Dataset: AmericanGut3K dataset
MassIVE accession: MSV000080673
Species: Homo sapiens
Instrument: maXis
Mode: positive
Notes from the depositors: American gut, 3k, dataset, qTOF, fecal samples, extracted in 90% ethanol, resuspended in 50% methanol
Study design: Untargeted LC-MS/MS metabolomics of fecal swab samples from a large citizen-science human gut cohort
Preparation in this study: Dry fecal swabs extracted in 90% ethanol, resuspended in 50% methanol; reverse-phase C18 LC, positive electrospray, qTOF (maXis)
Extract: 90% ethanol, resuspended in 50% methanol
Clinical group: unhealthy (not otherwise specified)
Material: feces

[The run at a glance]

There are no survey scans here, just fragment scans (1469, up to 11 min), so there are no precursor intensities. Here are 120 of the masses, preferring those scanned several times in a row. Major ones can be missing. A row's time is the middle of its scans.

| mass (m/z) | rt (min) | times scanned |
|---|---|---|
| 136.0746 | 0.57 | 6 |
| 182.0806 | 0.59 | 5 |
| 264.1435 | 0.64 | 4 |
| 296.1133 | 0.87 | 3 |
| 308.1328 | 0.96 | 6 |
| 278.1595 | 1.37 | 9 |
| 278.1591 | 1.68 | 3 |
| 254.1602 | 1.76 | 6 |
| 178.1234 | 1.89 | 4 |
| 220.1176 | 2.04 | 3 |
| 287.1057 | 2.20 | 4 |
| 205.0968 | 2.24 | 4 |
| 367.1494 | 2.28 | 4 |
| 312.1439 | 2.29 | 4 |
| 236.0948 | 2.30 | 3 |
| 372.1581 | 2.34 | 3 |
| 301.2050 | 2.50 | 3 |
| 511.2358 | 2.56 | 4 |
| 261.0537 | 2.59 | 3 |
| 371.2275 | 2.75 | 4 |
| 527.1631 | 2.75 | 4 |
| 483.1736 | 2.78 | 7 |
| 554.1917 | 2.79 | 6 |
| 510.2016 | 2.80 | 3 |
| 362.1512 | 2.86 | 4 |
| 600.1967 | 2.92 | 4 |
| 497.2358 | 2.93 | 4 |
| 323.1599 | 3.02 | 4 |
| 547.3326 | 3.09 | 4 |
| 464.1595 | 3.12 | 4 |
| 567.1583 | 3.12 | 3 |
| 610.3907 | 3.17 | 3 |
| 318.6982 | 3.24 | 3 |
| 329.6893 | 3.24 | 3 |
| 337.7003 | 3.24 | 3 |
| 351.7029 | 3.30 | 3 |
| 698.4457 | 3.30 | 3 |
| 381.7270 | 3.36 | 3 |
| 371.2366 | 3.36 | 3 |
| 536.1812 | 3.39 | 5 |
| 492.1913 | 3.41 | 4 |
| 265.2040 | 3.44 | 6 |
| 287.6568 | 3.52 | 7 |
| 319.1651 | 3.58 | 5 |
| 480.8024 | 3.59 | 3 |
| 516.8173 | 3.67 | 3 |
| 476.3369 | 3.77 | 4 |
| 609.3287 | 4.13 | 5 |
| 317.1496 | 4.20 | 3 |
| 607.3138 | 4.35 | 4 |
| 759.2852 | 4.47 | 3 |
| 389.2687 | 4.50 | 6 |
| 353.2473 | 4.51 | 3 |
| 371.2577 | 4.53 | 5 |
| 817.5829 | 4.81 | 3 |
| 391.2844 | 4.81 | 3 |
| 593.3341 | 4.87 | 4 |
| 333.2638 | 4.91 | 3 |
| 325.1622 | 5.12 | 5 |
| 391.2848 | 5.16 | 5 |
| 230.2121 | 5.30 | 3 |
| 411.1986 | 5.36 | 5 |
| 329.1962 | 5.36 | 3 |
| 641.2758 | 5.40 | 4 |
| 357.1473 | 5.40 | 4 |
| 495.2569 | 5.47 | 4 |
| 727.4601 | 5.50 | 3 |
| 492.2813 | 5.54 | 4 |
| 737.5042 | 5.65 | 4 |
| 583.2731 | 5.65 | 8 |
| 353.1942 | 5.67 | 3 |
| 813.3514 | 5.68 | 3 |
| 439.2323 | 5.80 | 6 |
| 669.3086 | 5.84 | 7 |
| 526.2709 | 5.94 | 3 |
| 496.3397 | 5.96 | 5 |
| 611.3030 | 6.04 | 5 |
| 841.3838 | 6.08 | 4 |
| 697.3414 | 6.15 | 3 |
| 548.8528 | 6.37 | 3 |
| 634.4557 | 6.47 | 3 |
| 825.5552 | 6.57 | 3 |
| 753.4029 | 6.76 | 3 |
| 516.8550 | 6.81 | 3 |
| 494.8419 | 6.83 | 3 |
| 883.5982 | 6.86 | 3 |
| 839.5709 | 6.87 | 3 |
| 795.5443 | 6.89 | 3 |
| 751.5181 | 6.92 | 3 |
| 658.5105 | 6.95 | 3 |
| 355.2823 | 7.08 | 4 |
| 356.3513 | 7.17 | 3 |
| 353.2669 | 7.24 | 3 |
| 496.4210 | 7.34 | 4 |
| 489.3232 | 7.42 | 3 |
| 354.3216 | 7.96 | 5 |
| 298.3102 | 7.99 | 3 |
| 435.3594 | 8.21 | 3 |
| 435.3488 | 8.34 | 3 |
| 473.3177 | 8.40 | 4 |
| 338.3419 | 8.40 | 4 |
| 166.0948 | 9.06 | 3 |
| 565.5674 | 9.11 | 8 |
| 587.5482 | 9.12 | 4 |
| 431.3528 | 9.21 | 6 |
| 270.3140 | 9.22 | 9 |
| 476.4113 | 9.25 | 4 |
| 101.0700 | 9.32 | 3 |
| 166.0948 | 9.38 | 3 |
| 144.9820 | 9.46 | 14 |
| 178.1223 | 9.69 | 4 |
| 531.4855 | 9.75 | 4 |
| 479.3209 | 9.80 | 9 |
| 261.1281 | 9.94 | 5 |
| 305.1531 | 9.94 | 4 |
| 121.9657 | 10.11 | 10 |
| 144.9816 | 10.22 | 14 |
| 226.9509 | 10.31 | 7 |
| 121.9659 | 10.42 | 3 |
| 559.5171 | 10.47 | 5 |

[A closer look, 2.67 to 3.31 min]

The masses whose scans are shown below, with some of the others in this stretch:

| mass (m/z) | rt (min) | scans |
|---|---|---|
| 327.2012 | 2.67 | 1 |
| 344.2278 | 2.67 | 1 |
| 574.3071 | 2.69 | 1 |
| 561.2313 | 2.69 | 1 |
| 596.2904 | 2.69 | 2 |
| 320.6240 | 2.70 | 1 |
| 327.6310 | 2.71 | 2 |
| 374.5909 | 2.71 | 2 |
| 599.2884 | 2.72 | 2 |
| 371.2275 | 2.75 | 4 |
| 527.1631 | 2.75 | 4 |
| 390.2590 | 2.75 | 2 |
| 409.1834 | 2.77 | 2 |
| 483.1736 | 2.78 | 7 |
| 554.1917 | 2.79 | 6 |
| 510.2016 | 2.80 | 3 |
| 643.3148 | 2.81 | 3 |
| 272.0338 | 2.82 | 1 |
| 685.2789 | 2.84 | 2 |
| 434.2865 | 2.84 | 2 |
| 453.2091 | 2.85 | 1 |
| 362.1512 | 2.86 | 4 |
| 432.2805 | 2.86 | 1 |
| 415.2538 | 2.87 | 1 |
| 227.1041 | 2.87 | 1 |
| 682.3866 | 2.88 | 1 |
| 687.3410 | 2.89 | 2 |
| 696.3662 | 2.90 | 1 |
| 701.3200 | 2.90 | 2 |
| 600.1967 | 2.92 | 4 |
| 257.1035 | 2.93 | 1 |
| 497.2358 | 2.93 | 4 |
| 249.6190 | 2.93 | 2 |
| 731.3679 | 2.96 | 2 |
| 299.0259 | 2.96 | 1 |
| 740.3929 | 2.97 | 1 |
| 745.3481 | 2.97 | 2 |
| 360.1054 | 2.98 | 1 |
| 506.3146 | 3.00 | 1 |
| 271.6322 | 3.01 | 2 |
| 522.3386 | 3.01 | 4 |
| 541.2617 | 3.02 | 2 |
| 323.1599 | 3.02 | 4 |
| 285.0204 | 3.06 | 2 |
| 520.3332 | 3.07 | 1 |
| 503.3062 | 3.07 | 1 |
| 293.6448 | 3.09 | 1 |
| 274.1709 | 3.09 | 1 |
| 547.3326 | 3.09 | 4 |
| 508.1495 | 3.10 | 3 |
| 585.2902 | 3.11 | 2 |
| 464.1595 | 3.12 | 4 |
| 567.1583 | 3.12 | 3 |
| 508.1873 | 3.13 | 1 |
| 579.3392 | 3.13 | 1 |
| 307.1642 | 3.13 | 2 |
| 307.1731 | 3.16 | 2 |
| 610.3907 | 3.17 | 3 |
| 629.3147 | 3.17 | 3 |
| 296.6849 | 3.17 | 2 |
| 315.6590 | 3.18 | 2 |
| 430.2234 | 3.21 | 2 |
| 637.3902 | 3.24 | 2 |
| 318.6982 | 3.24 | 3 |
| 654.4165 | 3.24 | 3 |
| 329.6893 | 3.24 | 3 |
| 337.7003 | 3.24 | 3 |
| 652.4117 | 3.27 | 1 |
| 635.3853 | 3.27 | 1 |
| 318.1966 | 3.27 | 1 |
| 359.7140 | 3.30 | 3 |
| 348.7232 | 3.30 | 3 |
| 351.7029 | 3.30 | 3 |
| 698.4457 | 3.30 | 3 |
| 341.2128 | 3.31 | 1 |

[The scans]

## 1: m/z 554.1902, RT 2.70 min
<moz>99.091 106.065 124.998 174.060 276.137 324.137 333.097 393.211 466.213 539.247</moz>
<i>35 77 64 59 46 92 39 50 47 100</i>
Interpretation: Likely formula C23H31N5O9S ([M+H]+, ion C23H32N5O9S+). A better scan would help confirm this.
Possible structures for C23H31N5O9S [M+H]+ (probability):
  0.20 CCN(CCNC(=O)NC(C(=O)NC(C(=O)O)C1NC(C(=O)O)C(C)(C)S1)c1ccccc1)C(=O)C(=O)O
  0.80 none of these
Peaks:
  99.091 = C5H11N2+
  106.065 = C7H8N+
  124.998 = C4HN2O3+
  324.137 = C15H22N3O3S+
  393.211 = C19H29N4O5+ (loss of C4H3NO4S)
  466.213 = C21H32N5O5S+ (loss of C2O4)

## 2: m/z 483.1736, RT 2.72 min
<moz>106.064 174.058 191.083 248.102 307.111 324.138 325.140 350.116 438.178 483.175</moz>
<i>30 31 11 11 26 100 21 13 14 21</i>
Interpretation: Small ions: 106.064 C7H8N+. No confident formula. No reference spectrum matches.

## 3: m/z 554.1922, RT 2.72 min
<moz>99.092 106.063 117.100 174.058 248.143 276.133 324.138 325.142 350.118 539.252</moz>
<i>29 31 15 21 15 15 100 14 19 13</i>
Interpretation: Likely formula C23H31N5O9S ([M+H]+, ion C23H32N5O9S+). A better scan would help confirm this.
Possible structures for C23H31N5O9S [M+H]+ (probability):
  0.20 CCN(CCNC(=O)NC(C(=O)NC(C(=O)O)C1NC(C(=O)O)C(C)(C)S1)c1ccccc1)C(=O)C(=O)O
  0.80 none of these
Peaks:
  99.092 = C5H11N2+
  174.058 = C7H12NO2S+
  276.133 = C14H18N3O3+

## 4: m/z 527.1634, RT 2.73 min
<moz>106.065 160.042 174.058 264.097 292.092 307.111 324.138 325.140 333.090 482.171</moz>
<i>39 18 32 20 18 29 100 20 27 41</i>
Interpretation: Small ions: 106.065 C7H8N+. No confident formula. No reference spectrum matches.

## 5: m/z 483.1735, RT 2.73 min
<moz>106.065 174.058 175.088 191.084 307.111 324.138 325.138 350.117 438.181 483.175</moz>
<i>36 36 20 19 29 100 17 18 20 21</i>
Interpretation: Small ions: 106.065 C7H8N+. No confident formula. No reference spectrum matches.

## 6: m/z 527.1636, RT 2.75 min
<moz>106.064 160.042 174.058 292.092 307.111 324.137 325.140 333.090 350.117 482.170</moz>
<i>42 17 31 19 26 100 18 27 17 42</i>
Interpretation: Small ions: 106.064 C7H8N+. No confident formula. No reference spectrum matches.

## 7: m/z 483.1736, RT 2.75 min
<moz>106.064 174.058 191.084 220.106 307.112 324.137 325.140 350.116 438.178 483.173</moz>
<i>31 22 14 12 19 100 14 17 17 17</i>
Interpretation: Small ions: 106.064 C7H8N+. No confident formula. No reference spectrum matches.

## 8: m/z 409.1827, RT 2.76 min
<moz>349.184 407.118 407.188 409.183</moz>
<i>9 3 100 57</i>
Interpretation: Ion formula probably C16H34KO9+. This ion alone may not settle the call. Some main peaks are unassigned, so the spectrum may be mixed.

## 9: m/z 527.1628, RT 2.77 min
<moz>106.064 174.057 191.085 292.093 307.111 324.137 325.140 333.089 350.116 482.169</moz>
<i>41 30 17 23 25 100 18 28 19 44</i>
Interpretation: Small ions: 106.064 C7H8N+. No confident formula. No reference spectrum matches.

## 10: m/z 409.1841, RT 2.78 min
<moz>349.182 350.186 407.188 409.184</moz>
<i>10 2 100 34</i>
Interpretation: Ion formula probably C16H34KO9+. This ion alone may not settle the call. Some main peaks are unassigned, so the spectrum may be mixed.

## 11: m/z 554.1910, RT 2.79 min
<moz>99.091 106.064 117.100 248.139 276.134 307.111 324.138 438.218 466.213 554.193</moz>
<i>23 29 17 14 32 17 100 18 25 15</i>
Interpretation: Likely formula C23H31N5O9S ([M+H]+, ion C23H32N5O9S+).
Possible structures for C23H31N5O9S [M+H]+ (probability):
  0.28 CCN(CCNC(=O)NC(C(=O)NC(C(=O)O)C1NC(C(=O)O)C(C)(C)S1)c1ccccc1)C(=O)C(=O)O
  0.72 none of these
Peaks:
  99.091 = C5H11N2+
  106.064 = C7H8N+
  248.139 = C13H18N3O2+
  276.134 = C14H18N3O3+
  438.218 = C20H32N5O4S+ (loss of C3O5)
  466.213 = C21H32N5O5S+ (loss of C2O4)
  554.193 = C23H32N5O9S+ (precursor)

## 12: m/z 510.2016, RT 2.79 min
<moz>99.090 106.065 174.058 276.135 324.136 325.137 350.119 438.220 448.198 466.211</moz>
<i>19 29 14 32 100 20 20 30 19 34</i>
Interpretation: Ion formula probably C22H32N5O7S+.
Peaks:
  99.090 = C5H11N2+
  106.065 = C7H8N+
  174.058 = C7H12NO2S+
  276.135 = C14H18N3O3+
  324.136 = C15H22N3O3S+ (loss of C7H10N2O4)
  438.220 = C21H32N3O7+ (loss of CN2S)
  466.211 = C21H32N5O5S+ (loss of CO2)

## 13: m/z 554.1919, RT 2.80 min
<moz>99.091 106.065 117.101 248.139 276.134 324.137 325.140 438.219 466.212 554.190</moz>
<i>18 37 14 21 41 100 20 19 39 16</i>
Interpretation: Likely formula C23H31N5O9S ([M+H]+, ion C23H32N5O9S+). Class: Carboxylic acids and derivatives.
Possible structures for C23H31N5O9S [M+H]+ (probability):
  0.28 CCN(CCNC(=O)NC(C(=O)NC(C(=O)O)C1NC(C(=O)O)C(C)(C)S1)c1ccccc1)C(=O)C(=O)O
  0.72 none of these
Peaks:
  99.091 = C5H11N2+
  106.065 = C7H8N+
  117.101 = C5H13N2O+
  248.139 = C13H18N3O2+
  276.134 = C14H18N3O3+
  324.137 = C15H22N3O3S+
  438.219 = C20H32N5O4S+ (loss of C3O5)
  466.212 = C21H32N5O5S+ (loss of C2O4)
  554.190 = C23H32N5O9S+ (precursor)

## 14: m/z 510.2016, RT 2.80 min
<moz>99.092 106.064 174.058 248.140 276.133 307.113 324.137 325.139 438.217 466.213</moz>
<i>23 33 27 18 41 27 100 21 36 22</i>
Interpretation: Ion formula probably C22H32N5O7S+.
Peaks:
  99.092 = C5H11N2+
  174.058 = C7H12NO2S+
  276.133 = C14H18N3O3+
  324.137 = C15H22N3O3S+ (loss of C7H10N2O4)
  438.217 = C20H32N5O4S+ (loss of C2O3)
  466.213 = C21H32N5O5S+ (loss of CO2)

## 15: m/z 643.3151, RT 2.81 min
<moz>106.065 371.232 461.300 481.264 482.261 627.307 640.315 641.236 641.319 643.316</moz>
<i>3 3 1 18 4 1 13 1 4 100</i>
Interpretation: Ion formula probably C26H52NaO16+. A better scan would help confirm this.

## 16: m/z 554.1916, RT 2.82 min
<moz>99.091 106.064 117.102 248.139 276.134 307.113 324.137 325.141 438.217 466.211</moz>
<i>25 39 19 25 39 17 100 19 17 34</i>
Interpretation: Likely formula C23H31N5O9S ([M+H]+, ion C23H32N5O9S+).
Possible structures for C23H31N5O9S [M+H]+ (probability):
  0.28 CCN(CCNC(=O)NC(C(=O)NC(C(=O)O)C1NC(C(=O)O)C(C)(C)S1)c1ccccc1)C(=O)C(=O)O
  0.72 none of these
Peaks:
  99.091 = C5H11N2+
  106.064 = C7H8N+
  117.102 = C5H13N2O+
  248.139 = C13H18N3O2+
  276.134 = C14H18N3O3+
  438.217 = C20H32N5O4S+ (loss of C3O5)
  466.211 = C21H32N5O5S+ (loss of C2O4)

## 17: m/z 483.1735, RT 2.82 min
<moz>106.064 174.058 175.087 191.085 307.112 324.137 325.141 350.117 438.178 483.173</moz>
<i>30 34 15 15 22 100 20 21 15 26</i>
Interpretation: Small ions: 106.064 C7H8N+. No confident formula. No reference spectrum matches.

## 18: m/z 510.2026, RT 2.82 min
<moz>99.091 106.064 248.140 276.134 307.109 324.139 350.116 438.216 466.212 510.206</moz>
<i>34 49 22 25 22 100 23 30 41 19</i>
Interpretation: Ion formula probably C22H32N5O7S+.
Peaks:
  99.091 = C5H11N2+
  106.064 = C7H8N+
  276.134 = C14H18N3O3+
  307.109 = C15H19N2O3S+
  350.116 = C16H20N3O4S+ (loss of C6H12N2O3)
  438.216 = C20H32N5O4S+ (loss of C2O3)
  466.212 = C21H32N5O5S+ (loss of CO2)
  510.206 = C22H32N5O7S+ (precursor)

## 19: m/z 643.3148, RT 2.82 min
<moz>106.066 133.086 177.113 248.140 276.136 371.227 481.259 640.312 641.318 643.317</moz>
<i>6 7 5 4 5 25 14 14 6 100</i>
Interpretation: Likely formula C26H52O16 ([M+Na]+, ion C26H52NaO16+). A better scan would help confirm this.
Possible structures for C26H52O16 [M+Na]+ (probability):
  0.11 OCCOCCOCCOCCOCCOCCOCCOCCOCCOCCOC1OC(CO)C(O)C(O)C1O (in silico)
  0.03 OCCOCCOCCOCCOCCOCCOCCOCCOCCOCCOCC1OC(O)C(O)C(O)C1O
  0.86 none of these
Peaks:
  133.086 = C6H13O3+
  248.140 = C15H20O3+•
  276.136 = C16H20O4+•
  371.227 = C16H35O9+
  481.259 = C20H42NaO11+ (loss of C6H10O5)
  643.317 = C26H52NaO16+ (precursor)

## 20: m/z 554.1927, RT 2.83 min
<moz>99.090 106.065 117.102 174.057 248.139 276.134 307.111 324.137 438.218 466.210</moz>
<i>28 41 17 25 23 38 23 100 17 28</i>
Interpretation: Likely formula C23H31N5O9S ([M+H]+, ion C23H32N5O9S+). Class: Carboxylic acids and derivatives.
Possible structures for C23H31N5O9S [M+H]+ (probability):
  0.28 CCN(CCNC(=O)NC(C(=O)NC(C(=O)O)C1NC(C(=O)O)C(C)(C)S1)c1ccccc1)C(=O)C(=O)O
  0.72 none of these
Peaks:
  106.065 = C7H8N+
  117.102 = C5H13N2O+
  174.057 = C7H12NO2S+
  248.139 = C13H18N3O2+
  276.134 = C14H18N3O3+
  307.111 = C15H19N2O3S+
  438.218 = C20H32N5O4S+ (loss of C3O5)
  466.210 = C21H32N5O5S+ (loss of C2O4)

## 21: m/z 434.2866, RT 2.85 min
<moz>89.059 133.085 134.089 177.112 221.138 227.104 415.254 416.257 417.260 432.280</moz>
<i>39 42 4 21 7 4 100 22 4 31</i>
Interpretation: Tentatively Nonaethylene glycol, OCCOCCOCCOCCOCCOCCOCCOCCOCCO (C18H38O10, [M+NH4]+). What was isolated is the M+2 isotope of that ion.

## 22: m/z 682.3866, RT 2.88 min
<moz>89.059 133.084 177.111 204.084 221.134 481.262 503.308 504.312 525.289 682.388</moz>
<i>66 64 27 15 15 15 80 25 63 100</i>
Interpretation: Ion formula C28H60NO17+; adduct and structure open. A better scan would help confirm this.

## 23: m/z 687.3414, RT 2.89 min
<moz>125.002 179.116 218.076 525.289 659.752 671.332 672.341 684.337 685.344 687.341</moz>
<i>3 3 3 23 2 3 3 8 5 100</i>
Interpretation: Ion formula probably C28H56NaO17+. A better scan would help confirm this.

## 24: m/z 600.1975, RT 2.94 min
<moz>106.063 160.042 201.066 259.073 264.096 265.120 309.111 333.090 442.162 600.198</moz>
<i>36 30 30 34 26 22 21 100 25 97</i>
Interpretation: Ranked ion formulas (unconfirmed): C28H36NNaO10P+, score 0.10. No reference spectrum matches.

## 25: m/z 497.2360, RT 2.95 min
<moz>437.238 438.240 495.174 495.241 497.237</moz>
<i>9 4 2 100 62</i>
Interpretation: Ion formula probably C20H42KO11+. This ion alone may not settle the call. Some main peaks are unassigned, so the spectrum may be mixed.

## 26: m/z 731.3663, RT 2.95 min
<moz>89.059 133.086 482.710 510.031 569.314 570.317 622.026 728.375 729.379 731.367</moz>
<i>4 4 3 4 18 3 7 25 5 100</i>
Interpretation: Ion formula probably C30H60NaO18+. This ion alone may not settle the call.

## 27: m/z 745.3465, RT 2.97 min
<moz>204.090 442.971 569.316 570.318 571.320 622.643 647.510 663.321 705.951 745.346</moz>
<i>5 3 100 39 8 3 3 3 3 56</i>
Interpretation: Mass differences fit C6H8O6 to 569.316. No confident formula. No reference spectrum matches.

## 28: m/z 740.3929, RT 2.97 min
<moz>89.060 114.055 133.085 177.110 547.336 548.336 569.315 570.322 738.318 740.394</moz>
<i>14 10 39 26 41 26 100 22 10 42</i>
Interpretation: Small ions: 114.055 C5H8NO2+, 89.060 C4H9O2+. No confident formula. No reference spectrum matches.

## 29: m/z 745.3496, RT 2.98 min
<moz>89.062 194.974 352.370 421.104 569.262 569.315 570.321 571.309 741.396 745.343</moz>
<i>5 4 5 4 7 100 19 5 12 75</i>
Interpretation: Mass differences fit C6H8O6 to 569.315. No confident formula. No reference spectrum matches.

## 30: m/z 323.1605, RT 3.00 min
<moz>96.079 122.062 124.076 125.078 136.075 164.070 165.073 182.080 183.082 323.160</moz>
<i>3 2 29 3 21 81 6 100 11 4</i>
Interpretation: Ion formula probably C16H23N2O5+.
Peaks:
  124.076 = C7H10NO+ (loss of C9H13NO4)
  136.075 = C8H10NO+ (loss of C8H13NO4)
  164.070 = C9H10NO2+ (loss of C7H13NO3)
  182.080 = C9H12NO3+ (loss of C7H11NO2)
  323.160 = C16H23N2O5+ (precursor)

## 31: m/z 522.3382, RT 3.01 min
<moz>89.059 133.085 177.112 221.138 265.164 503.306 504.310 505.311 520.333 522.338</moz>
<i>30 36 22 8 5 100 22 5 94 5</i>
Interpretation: Tentatively undecaethylene glycol, OCCOCCOCCOCCOCCOCCOCCOCCOCCOCCOCCO (C22H46O12, [M+NH4]+). What was isolated is the M+2 isotope of that ion.

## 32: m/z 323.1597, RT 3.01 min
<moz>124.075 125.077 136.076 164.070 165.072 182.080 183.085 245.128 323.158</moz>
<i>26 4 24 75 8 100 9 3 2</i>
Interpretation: Ion formula probably C16H23N2O5+.
Peaks:
  124.075 = C7H10NO+ (loss of C9H13NO4)
  136.076 = C8H10NO+ (loss of C8H13NO4)
  164.070 = C9H10NO2+ (loss of C7H13NO3)
  182.080 = C9H12NO3+ (loss of C7H11NO2)
  323.158 = C16H23N2O5+ (precursor)

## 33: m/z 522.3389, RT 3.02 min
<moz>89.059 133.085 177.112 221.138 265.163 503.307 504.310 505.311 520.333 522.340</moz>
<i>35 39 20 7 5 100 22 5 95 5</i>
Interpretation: Tentatively undecaethylene glycol, OCCOCCOCCOCCOCCOCCOCCOCCOCCOCCOCCO (C22H46O12, [M+NH4]+). What was isolated is the M+2 isotope of that ion.

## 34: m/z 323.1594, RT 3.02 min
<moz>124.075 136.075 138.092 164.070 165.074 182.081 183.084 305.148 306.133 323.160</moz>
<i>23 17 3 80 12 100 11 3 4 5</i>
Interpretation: Ion formula probably C16H23N2O5+.
Peaks:
  124.075 = C7H10NO+ (loss of C9H13NO4)
  136.075 = C8H10NO+ (loss of C8H13NO4)
  164.070 = C9H10NO2+ (loss of C7H13NO3)
  182.081 = C9H12NO3+ (loss of C7H11NO2)
  306.133 = C16H20NO5+ (loss of NH3)
  323.160 = C16H23N2O5+ (precursor)

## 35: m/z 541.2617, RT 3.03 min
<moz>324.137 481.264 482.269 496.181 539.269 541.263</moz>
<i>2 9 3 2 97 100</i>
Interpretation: Ion formula probably C22H46KO12+. A better scan would help confirm this.

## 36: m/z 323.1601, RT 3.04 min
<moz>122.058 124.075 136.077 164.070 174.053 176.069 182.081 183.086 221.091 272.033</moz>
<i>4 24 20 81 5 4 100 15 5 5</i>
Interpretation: Likely formula C16H22N2O5 ([M+H]+, ion C16H23N2O5+). A better scan would help confirm this.
Peaks:
  124.075 = C7H10NO+ (loss of C9H13NO4)
  164.070 = C9H10NO2+ (loss of C7H13NO3)
  182.081 = C9H12NO3+ (loss of C7H11NO2)
  221.091 = C11H13N2O3+ (loss of C5H10O2)

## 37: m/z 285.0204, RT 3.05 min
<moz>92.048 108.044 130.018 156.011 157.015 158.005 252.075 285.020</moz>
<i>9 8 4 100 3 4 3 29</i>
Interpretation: Likely Sulfachloropyridazine, Nc1ccc(S(=O)(=O)Nc2ccc(Cl)nn2)cc1 (C10H9ClN4O2S, [M+H]+). Class: Benzene and substituted derivatives.
Possible structures for C10H9ClN4O2S [M+H]+ (probability):
  0.88 Sulfachloropyridazine, Nc1ccc(S(=O)(=O)Nc2ccc(Cl)nn2)cc1
  0.04 Sulfaclozine, Nc1ccc(S(=O)(=O)Nc2cncc(Cl)n2)cc1
  0.08 none of these
Peaks:
  92.048 = C6H6N+ from *c1ccc(N)cc1
  108.044 = C6H6NO+ (loss of C4H4ClN3OS)
  156.011 = C6H6NO2S+ from *S(=O)(=O)c1ccc(N)cc1
  285.020 = C10H10ClN4O2S+ (precursor)

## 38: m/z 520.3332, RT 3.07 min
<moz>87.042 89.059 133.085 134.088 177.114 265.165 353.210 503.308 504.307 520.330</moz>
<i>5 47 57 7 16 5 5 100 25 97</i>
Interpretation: Likely undecaethylene glycol, OCCOCCOCCOCCOCCOCCOCCOCCOCCOCCOCCO (C22H46O12, [M+NH4]+). Class: Organooxygen compounds.
Possible structures for C22H46O12 [M+NH4]+ (probability):
  0.83 undecaethylene glycol, OCCOCCOCCOCCOCCOCCOCCOCCOCCOCCOCCO
  0.17 none of these
Peaks:
  89.059 = C4H9O2+ from *CCOCCO
  133.085 = C6H13O3+ from *CCOCCOCCO
  177.114 = C11H15NO+•
  265.165 = C12H25O6+ from *CCOCCOCCOCCOCCOCCO
  503.308 = C22H47O12+ (loss of NH3)
  520.330 = C22H50NO12+ (precursor)

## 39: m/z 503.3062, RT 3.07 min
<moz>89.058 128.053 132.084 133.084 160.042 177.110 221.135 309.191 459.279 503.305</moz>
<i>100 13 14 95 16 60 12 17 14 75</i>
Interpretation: Comes out with scan 38, and the two masses fit one molecule, C22H46O12, as [M+NH4]+ there and [M+H]+ here. That would make the ion C22H47O12+.

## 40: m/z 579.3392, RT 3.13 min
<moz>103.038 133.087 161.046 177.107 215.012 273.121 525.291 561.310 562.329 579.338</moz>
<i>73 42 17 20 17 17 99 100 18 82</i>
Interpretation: Small ions: 103.038 C4H7O3+. No confident formula. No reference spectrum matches.

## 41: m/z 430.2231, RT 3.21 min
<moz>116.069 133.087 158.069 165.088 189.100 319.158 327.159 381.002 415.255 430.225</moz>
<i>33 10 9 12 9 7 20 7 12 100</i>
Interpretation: Small ions: 116.069 C5H10NO2+. No confident formula. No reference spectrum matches.

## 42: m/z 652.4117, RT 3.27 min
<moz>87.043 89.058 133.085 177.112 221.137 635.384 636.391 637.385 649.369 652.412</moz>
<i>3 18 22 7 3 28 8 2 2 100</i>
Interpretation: Likely HO-PEG14-OH, OCCOCCOCCOCCOCCOCCOCCOCCOCCOCCOCCOCCOCCOCCO (C28H58O15, [M+NH4]+). Class: Organooxygen compounds.
Possible structures for C28H58O15 [M+NH4]+ (probability):
  0.71 HO-PEG14-OH, OCCOCCOCCOCCOCCOCCOCCOCCOCCOCCOCCOCCOCCOCCO
  0.29 none of these
Peaks:
  87.043 = C4H7O2+
  133.085 = C6H13O3+ from *CCOCCOCCO
  177.112 = C8H17O4+ from *CCOCCOCCOCCO
  221.137 = C10H21O5+ from *CCOCCOCCOCCOCCO
  635.384 = C28H59O15+ (loss of NH3)
  652.412 = C28H62NO15+ (precursor)

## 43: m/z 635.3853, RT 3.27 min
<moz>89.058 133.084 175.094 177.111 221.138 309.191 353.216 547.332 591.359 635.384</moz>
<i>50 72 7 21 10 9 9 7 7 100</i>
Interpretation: Appears at about the same time as scan 42, and the two masses fit one molecule, C28H58O15, as [M+NH4]+ there and [M+H]+ here. That would make the ion C28H59O15+.

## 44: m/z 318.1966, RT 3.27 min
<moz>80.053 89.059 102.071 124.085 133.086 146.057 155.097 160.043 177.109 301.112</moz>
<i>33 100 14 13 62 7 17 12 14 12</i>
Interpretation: Small ions: 89.059 C4H9O2+. Commonly read as 89.059 (polyethylene glycol unit), though other structures fit. No confident formula. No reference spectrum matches.

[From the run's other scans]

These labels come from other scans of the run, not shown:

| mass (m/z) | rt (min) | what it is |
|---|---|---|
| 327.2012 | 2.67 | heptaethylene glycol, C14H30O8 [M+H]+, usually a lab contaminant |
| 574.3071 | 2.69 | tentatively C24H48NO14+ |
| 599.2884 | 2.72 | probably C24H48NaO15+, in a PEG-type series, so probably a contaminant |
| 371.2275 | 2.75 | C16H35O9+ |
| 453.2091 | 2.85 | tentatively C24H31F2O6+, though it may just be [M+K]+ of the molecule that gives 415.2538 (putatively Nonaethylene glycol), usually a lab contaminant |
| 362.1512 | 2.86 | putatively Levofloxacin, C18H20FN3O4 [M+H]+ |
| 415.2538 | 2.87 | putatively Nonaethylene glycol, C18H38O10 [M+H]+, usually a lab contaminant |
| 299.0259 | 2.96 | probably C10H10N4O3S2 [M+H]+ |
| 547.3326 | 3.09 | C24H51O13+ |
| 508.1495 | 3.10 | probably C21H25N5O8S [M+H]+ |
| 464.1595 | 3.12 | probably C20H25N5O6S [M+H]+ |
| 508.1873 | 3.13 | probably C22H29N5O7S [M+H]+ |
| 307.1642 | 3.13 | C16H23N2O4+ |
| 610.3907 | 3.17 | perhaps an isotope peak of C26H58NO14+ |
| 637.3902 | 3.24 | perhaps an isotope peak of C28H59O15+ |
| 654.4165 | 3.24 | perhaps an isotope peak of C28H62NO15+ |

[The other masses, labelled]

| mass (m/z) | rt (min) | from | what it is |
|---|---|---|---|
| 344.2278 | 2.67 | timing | probably [M+NH4]+ of the molecule that gives 327.2012 (heptaethylene glycol), usually a lab contaminant |
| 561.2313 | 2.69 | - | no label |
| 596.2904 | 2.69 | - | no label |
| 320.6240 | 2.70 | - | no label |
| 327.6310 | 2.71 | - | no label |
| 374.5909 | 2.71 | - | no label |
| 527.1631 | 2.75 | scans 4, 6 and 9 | no label |
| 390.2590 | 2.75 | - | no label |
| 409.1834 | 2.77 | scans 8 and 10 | tentatively C16H34KO9+ (the spectrum may be mixed), in a PEG-type series, so probably a contaminant |
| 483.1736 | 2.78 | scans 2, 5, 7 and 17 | no label |
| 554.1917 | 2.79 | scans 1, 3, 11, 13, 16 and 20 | probably C23H31N5O9S [M+H]+ |
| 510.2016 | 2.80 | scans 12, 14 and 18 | tentatively C22H32N5O7S+ |
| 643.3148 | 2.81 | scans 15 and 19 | probably C26H52O16 [M+Na]+, in a PEG-type series, so probably a contaminant |
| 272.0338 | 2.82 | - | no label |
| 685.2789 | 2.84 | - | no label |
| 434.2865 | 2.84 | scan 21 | perhaps an isotope peak of C18H42NO10+ |
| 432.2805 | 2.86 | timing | probably [M+NH4]+ of the molecule that gives 415.2538 (putatively Nonaethylene glycol), usually a lab contaminant |
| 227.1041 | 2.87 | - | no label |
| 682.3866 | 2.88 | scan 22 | probably C28H60NO17+ |
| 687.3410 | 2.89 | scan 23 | tentatively C28H56NaO17+, in a PEG-type series, so probably a contaminant |
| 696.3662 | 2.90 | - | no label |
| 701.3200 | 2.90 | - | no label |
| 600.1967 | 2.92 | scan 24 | no label |
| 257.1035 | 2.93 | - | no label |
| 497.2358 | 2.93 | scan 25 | tentatively C20H42KO11+ (the spectrum may be mixed), in a PEG-type series, so probably a contaminant |
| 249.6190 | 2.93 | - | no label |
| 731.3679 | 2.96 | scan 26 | tentatively C30H60NaO18+, in a PEG-type series, so probably a contaminant |
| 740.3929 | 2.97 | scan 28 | no label |
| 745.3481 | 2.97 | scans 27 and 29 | no label |
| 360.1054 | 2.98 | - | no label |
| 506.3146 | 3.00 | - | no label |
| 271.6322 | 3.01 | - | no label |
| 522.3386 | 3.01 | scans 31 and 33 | perhaps an isotope peak of C22H50NO12+ |
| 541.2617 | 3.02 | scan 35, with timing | probably [M+K]+ of the molecule that gives 520.3332 (likely undecaethylene glycol), usually a lab contaminant |
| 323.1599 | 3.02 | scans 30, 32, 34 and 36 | probably C16H22N2O5 [M+H]+ |
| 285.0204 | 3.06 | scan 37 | likely Sulfachloropyridazine, C10H9ClN4O2S [M+H]+, often an added standard |
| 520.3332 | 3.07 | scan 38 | likely undecaethylene glycol, C22H46O12 [M+NH4]+, usually a lab contaminant |
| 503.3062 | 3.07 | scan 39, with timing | probably [M+H]+ of the molecule that gives 520.3332 (likely undecaethylene glycol), usually a lab contaminant |
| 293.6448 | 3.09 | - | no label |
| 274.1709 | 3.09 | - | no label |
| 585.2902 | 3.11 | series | likely an ethoxylated polymer, one of a series with steps of C2H4O |
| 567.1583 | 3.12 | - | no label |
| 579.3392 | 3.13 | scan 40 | no label |
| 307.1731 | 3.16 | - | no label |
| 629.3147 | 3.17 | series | likely an ethoxylated polymer, one of a series with steps of C2H4O |
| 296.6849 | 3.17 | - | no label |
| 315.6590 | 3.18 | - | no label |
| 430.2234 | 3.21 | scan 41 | no label |
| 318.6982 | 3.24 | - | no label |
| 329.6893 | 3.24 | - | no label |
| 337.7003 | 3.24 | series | likely an ethoxylated polymer, one of a series with steps of C2H4O |
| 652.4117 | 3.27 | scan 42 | likely HO-PEG14-OH, C28H58O15 [M+NH4]+, usually a lab contaminant |
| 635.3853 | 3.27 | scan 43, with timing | probably [M+H]+ of the molecule that gives 652.4117 (likely HO-PEG14-OH), usually a lab contaminant |
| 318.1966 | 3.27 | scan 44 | no label |
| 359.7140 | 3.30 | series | likely an ethoxylated polymer, one of a series with steps of C2H4O |
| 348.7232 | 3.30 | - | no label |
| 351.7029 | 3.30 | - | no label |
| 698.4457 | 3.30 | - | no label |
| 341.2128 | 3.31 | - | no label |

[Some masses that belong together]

- At 2.67 min, 2 masses probably come from one molecule, heptaethylene glycol (C14H30O8), usually a lab contaminant: 327.2012 [M+H]+ and 344.2278 [M+NH4]+.
- At 2.87 min, 2 masses probably come from one molecule, putatively Nonaethylene glycol (C18H38O10), usually a lab contaminant: 415.2538 [M+H]+ and 432.2805 [M+NH4]+.
- At 3.07 min, 3 masses probably come from one molecule, likely undecaethylene glycol (C22H46O12), usually a lab contaminant: 520.3332 [M+NH4]+, 503.3062 [M+H]+ and 541.2617 [M+K]+.
- At 3.27 min, 2 masses probably come from one molecule, likely HO-PEG14-OH (C28H58O15), usually a lab contaminant: 652.4117 [M+NH4]+ and 635.3853 [M+H]+.